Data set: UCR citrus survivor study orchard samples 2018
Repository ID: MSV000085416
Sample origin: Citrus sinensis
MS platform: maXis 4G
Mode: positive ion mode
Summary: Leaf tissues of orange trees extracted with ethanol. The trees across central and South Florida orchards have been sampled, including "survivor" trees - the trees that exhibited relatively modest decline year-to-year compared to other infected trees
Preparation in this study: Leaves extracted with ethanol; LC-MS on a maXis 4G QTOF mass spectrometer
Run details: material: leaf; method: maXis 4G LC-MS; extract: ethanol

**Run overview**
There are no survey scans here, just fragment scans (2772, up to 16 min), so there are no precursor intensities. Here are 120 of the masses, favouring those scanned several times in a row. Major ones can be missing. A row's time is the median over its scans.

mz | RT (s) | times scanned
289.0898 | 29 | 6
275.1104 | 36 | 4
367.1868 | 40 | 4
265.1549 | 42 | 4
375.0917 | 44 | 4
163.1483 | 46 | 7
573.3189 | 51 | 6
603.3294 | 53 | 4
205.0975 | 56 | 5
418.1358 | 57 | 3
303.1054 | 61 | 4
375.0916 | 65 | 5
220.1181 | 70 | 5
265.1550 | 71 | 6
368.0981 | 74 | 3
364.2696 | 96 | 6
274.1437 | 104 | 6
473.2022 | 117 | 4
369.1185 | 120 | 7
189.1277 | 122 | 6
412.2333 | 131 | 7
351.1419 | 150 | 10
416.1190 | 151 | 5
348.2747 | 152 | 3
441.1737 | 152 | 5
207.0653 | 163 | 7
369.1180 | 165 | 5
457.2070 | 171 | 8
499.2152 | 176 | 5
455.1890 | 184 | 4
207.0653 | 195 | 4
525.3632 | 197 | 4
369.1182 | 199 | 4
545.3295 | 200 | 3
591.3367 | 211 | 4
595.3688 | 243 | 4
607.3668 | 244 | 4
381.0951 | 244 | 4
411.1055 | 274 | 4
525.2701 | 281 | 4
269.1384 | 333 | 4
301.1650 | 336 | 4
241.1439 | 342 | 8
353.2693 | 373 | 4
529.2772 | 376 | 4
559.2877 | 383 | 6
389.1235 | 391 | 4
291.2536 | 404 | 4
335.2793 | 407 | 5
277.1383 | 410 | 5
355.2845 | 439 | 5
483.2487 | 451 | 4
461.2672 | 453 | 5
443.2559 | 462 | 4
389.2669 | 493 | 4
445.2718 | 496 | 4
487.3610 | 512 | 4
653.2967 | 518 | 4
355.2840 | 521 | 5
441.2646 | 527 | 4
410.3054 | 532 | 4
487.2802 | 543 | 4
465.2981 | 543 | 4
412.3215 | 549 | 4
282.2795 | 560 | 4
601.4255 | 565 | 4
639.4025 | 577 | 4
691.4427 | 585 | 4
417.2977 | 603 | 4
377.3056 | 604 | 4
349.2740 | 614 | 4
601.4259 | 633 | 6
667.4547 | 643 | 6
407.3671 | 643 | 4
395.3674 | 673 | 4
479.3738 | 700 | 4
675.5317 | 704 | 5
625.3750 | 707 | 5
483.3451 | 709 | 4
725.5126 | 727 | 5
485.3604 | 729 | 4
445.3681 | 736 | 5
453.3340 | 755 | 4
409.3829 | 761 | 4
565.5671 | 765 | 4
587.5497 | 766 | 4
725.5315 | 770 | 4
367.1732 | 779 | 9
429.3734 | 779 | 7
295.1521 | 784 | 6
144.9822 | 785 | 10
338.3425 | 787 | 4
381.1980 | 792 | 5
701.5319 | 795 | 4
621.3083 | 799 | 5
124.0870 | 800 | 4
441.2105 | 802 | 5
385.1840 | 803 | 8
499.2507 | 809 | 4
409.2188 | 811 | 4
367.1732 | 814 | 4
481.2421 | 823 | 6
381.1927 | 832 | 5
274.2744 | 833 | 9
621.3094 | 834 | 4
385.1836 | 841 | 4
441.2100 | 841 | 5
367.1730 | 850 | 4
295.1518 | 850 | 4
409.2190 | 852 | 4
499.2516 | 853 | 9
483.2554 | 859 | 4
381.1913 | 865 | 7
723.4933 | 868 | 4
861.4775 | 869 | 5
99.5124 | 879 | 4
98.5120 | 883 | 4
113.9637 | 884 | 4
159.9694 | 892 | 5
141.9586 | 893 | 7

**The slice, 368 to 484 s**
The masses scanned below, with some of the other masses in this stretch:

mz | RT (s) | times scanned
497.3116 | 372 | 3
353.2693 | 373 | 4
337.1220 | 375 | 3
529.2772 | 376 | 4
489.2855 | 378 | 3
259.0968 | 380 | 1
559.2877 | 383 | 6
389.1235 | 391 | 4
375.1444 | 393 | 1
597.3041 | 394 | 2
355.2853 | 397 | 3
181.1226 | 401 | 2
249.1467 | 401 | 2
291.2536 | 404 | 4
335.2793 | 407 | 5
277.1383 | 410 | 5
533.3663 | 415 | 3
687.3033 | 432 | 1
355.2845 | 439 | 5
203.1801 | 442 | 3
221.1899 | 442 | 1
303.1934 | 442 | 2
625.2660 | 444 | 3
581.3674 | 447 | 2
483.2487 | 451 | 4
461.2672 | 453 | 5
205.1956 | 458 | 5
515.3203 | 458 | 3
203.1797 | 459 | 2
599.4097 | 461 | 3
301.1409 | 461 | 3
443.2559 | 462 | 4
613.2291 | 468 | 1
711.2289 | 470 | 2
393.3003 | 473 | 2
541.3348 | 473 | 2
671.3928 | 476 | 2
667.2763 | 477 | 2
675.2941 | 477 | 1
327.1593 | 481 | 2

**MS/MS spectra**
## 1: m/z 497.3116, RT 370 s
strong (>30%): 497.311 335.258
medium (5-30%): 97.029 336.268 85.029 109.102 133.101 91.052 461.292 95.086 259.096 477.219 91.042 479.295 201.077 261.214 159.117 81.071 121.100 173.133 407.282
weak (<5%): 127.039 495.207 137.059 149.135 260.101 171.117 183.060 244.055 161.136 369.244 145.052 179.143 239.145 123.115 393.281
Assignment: Ion formula C27H45O8+; adduct and structure open.
Peak formulas, by exact mass:
  497.311 precursor
  335.258 C21H35O3+
  259.096 C15H15O4+
  201.077 C9H13O5+
  179.143 C12H19O+
  173.133 C13H17+
  171.117 C13H15+
  159.117 C12H15+
  137.059 C8H9O2+
  133.101 C10H13+
  127.039 C6H7O3+
  109.102 C8H13+
  97.029 C5H5O2+
  95.086 C7H11+
  85.029 C4H5O2+
  81.071 C6H9+

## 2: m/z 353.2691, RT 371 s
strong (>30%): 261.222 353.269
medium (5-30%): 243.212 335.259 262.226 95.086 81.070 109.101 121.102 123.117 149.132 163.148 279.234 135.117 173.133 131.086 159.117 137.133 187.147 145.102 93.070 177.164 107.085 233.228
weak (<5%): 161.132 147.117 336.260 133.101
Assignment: Ion formula C21H37O4+; adduct and structure open.
Peak formulas, by exact mass:
  353.269 precursor
  335.259 C21H35O3+ (loss of H2O)
  261.222 C18H29O+ (loss of C3H8O3)
  187.147 C14H19+
  177.164 C13H21+
  173.133 C13H17+
  163.148 C12H19+
  161.132 C12H17+
  159.117 C12H15+
  149.132 C11H17+
  147.117 C11H15+
  145.102 C11H13+
  137.133 C10H17+
  135.117 C10H15+
  133.101 C10H13+
  131.086 C10H11+
  123.117 C9H15+
  121.102 C9H13+
  109.101 C8H13+
  107.085 C8H11+
  95.086 C7H11+
  93.070 C7H9+
  81.070 C6H9+

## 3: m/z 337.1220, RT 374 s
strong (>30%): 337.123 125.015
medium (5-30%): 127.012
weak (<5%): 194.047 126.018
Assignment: Fenbuconazole, C19H17ClN4, [M+H]+, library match (level 2). SMILES N#CC(CCc1ccc(Cl)cc1)(Cn1cncn1)c1ccccc1 No standard was run, so an isomer is possible.
Peak formulas, by exact mass:
  337.123 precursor
  194.047 C9H9ClN3+
  125.015 C7H6Cl+ chlorobenzyl

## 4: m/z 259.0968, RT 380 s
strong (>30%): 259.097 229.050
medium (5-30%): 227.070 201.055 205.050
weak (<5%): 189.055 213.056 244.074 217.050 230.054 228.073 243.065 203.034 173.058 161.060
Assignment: Ion formula C15H15O4+; adduct and structure open.
Peak formulas, by exact mass:
  259.097 precursor
  244.074 C14H12O4+•
  243.065 C14H11O4+ (loss of CH4)
  229.050 C13H9O4+ (loss of C2H6)
  227.070 C14H11O3+ (loss of CH4O)
  217.050 C12H9O4+ (loss of C3H6)
  205.050 C11H9O4+ (loss of C4H6)
  203.034 C11H7O4+ (loss of C4H8)
  201.055 C12H9O3+ (loss of C3H6O)
  189.055 C11H9O3+ (loss of C4H6O)
  161.060 C10H9O2+ (loss of C5H6O2)

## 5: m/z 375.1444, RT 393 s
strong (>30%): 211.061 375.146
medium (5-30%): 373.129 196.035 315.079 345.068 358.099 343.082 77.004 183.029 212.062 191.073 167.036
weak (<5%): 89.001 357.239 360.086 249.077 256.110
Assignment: Best ion formula, uncertain: C20H23O7+. A better scan would help confirm this.

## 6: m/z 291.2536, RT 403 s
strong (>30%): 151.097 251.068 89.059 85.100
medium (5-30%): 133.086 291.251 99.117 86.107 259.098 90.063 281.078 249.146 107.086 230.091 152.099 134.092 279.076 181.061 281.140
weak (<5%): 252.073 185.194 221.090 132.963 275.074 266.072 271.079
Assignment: Ion C16H35O4+, likely [M+H]+ of C16H34O4; structure open.
Peak formulas, by exact mass:
  291.251 precursor
  151.097 C6H15O4+
  107.086 C8H11+
  99.117 C7H15+
  85.100 C6H13+
Chance of each structure for C16H34O4 [M+H]+:
  2-[2-(2-decoxyethoxy)ethoxy]ethanol, CCCCCCCCCCOCCOCCOCCO, p=0.15
  something else, p=0.85

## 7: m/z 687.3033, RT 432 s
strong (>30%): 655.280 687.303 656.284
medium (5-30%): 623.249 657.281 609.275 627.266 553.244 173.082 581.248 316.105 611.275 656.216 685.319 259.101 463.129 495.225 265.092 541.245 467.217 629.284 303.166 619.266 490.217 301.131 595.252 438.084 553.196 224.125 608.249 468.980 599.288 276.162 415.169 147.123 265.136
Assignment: Level 4: C36H40F2N8O2S | [M+H]+.
Peak formulas, by exact mass:
  687.303 precursor
  655.280 C35H37F2N8OS+ (loss of CH4O)
  629.284 C35H39F2N6OS+ (loss of CH2N2O)
  627.266 C33H36FN8O2S+ (loss of C3H5F)
  623.249 C34H33F2N8S+
  611.275 C35H37F2N6S+ (loss of CH4N2O2)
  609.275 C33H37N8O2S+ (loss of C3H4F2)
  608.249 C35H35FN5O2S+ (loss of CH6FN3)
  438.084 C21H14F2N5O2S+

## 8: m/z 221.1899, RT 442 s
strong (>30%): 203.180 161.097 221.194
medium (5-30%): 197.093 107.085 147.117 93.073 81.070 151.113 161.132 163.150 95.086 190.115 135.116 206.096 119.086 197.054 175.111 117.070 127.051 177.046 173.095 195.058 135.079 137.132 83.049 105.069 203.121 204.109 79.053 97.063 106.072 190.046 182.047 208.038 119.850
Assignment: Ion formula C15H25O+; adduct and structure open.
Peak formulas, by exact mass:
  203.180 C15H23+ (loss of H2O)
  161.132 C12H17+ (loss of C3H8O)
  147.117 C11H15+ (loss of C4H10O)
  137.132 C10H17+ (loss of C5H8O)
  119.086 C9H11+
  117.070 C9H9+
  107.085 C8H11+
  105.069 C8H9+
  95.086 C7H11+
  83.049 C5H7O+
  81.070 C6H9+
Chance of each structure for C15H24O [M+H]+:
  b-Caryophyllene oxide, C=C1CCC2OC2(C)CCC2C1CC2(C)C, p=0.07
  Nootkatol, C=C(C)C1CCC2=CC(O)CC(C)C2(C)C1, p=0.03
  something else, p=0.90

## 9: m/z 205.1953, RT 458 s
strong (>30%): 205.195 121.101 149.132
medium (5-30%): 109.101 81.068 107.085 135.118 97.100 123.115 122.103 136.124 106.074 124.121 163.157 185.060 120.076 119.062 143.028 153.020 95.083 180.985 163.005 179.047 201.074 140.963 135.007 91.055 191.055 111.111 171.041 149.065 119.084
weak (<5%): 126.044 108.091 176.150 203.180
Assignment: Ion formula C15H25+; adduct and structure open.
Peak formulas, by exact mass:
  205.195 precursor
  149.132 C11H17+ (loss of C4H8)
  121.101 C9H13+ (loss of C6H12)
  109.101 C8H13+ (loss of C7H12)
  107.085 C8H11+ (loss of C7H14)
  91.055 C7H7+

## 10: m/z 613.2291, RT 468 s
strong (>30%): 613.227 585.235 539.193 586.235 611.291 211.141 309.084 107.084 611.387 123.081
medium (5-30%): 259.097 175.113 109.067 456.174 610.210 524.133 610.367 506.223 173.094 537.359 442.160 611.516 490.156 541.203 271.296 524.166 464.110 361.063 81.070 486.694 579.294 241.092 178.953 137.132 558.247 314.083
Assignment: Neutral losses: CO to 585.235. By mass alone: 137.132 C10H17+, 81.070 C6H9+.

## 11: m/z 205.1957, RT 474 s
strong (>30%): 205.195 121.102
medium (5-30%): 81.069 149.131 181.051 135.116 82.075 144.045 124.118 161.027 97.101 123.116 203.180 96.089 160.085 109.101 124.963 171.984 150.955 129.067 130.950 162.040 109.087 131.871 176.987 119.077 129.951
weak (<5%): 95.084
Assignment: Ion formula C15H25+; adduct and structure open.

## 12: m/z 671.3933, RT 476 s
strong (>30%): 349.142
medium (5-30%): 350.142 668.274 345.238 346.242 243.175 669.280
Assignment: [M+H]+ of C38H50N6O5; a weak lead is COc1ccc(C23CCC(CN(C(=O)C4CCC(OC(=O)N5CC(O)C5)CC4)c4cncc(-c5cnn(C(C)C)c5)n4)(CC2)CC3)cc1C or something close to it. A better scan would help confirm this.
Peak formulas, by exact mass:
  350.142 C24H18N2O+•
  349.142 C22H21O4+
  243.175 C17H23O+

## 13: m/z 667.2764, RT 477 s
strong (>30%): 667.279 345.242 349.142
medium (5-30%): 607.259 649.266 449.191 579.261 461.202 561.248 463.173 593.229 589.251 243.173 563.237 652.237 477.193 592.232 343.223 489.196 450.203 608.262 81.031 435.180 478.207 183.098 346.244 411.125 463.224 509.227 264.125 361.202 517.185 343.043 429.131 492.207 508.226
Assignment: Best ion formula, uncertain: C37H39N4O8+.
Peak formulas, by exact mass:
  667.279 precursor
  649.266 C37H37N4O7+ (loss of H2O)
  593.229 C35H33N2O7+ (loss of C2H6N2O)
  592.232 C36H34NO7+ (loss of CH5N3O)
  563.237 C31H35N2O8+
  509.227 C28H33N2O7+
  508.226 C36H30NO2+
  492.207 C34H26N3O+
  489.196 C35H25N2O+
  478.207 C22H30N4O8+•
  477.193 C29H25N4O3+
  463.224 C27H31N2O5+
  463.173 C25H25N3O6+•
  429.131 C21H21N2O8+
  411.125 C29H17NO2+•
  349.142 C22H21O4+
  343.043 C15H9N3O7+•
  264.125 C17H16N2O+•
  183.098 C5H15N2O5+

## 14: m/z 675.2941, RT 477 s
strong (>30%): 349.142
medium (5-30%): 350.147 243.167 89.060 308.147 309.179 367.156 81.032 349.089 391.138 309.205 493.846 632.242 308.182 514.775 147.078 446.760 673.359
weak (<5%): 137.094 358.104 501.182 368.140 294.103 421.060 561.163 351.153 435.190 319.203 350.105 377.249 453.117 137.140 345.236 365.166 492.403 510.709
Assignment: Ion C40H44NaO8+, likely [2M+Na]+ of C20H22O4; structure open. This ion alone may not settle the call.
Peak formulas, by exact mass:
  349.142 C22H21O4+
  349.089 C15H18NaO8+
  319.203 C21H28NaO+
  309.205 C16H30NaO4+
  147.078 C8H12NaO+
  137.094 C7H14NaO+
  81.032 C3H6NaO+

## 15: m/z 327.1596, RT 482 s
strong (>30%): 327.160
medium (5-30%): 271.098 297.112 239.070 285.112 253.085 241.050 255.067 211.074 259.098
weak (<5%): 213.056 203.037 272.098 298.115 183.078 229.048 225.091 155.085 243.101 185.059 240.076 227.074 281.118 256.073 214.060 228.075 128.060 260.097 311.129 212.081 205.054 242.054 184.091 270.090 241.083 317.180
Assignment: Ion C20H23O4+, likely [M+H]+ of C20H22O4; structure open.
Peak formulas, by exact mass:
  327.160 precursor
  311.129 C19H19O4+ (loss of CH4)
  297.112 C18H17O4+ (loss of C2H6)
  285.112 C17H17O4+ (loss of C3H6)
  281.118 C18H17O3+ (loss of C2H6O)
  253.085 C16H13O3+ (loss of C4H10O)
  243.101 C15H15O3+ (loss of C5H8O)
  241.050 C14H9O4+ (loss of C6H14)
  239.070 C15H11O3+ (loss of C5H12O)
  225.091 C15H13O2+
  185.059 C12H9O2+
  155.085 C12H11+
Chance of each structure for C20H22O4 [M+H]+:
  Dentatin, C=CC(C)(C)c1c2c(c(OC)c3ccc(=O)oc13)C=CC(C)(C)O2, p=0.29
  C=CC(C)(C)c1c(OC)c2c(c3ccc(=O)oc13)OC(C)(C)C=C2, p=0.17
  something else, p=0.54

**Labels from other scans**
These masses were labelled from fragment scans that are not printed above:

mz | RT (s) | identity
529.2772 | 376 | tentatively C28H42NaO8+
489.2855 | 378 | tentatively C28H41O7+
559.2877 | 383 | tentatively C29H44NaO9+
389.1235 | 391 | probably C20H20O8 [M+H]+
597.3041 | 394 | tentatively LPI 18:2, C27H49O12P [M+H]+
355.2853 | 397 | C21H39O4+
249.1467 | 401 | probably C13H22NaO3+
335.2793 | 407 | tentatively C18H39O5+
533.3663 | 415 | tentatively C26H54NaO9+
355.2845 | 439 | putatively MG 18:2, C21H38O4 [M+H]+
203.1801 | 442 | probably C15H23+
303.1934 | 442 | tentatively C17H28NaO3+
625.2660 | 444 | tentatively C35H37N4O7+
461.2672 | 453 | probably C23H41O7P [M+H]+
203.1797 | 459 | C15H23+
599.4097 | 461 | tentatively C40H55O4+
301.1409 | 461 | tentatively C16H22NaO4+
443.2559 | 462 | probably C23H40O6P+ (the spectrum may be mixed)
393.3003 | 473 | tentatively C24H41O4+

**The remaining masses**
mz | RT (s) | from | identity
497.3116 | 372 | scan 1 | C27H45O8+
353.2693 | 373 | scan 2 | C21H37O4+
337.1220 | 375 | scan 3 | putatively Fenbuconazole, C19H17ClN4 [M+H]+
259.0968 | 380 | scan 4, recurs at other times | C15H15O4+ (perhaps background, or a peak's tail)
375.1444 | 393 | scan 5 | tentatively C20H23O7+
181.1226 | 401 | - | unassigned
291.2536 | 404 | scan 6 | probably C16H34O4 [M+H]+
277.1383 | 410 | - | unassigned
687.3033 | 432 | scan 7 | probably C36H40F2N8O2S [M+H]+
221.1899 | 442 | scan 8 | C15H25O+
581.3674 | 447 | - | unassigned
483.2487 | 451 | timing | probably [M+Na]+ of the molecule that gives 461.2672 (C23H41O7P)
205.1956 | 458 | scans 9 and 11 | C15H25+
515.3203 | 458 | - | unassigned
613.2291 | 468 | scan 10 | unassigned
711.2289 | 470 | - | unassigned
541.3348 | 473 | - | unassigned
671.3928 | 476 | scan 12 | tentatively COc1ccc(C23CCC(CN(C(=O)C4CCC(OC(=O)N5CC(O)C5)CC4)c4cncc(-c5cnn(C(C)C)c5)n4)(CC2)CC3)cc1C or an isomer, C38H50N6O5 [M+H]+
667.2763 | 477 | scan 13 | tentatively C37H39N4O8+
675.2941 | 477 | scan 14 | probably C20H22O4 [2M+Na]+
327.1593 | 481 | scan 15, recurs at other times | probably C20H22O4 [M+H]+ (perhaps background, or a peak's tail)

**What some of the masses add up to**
- At 453 s, 2 masses probably come from one molecule, C23H41O7P: 461.2672 [M+H]+ and 483.2487 [M+Na]+.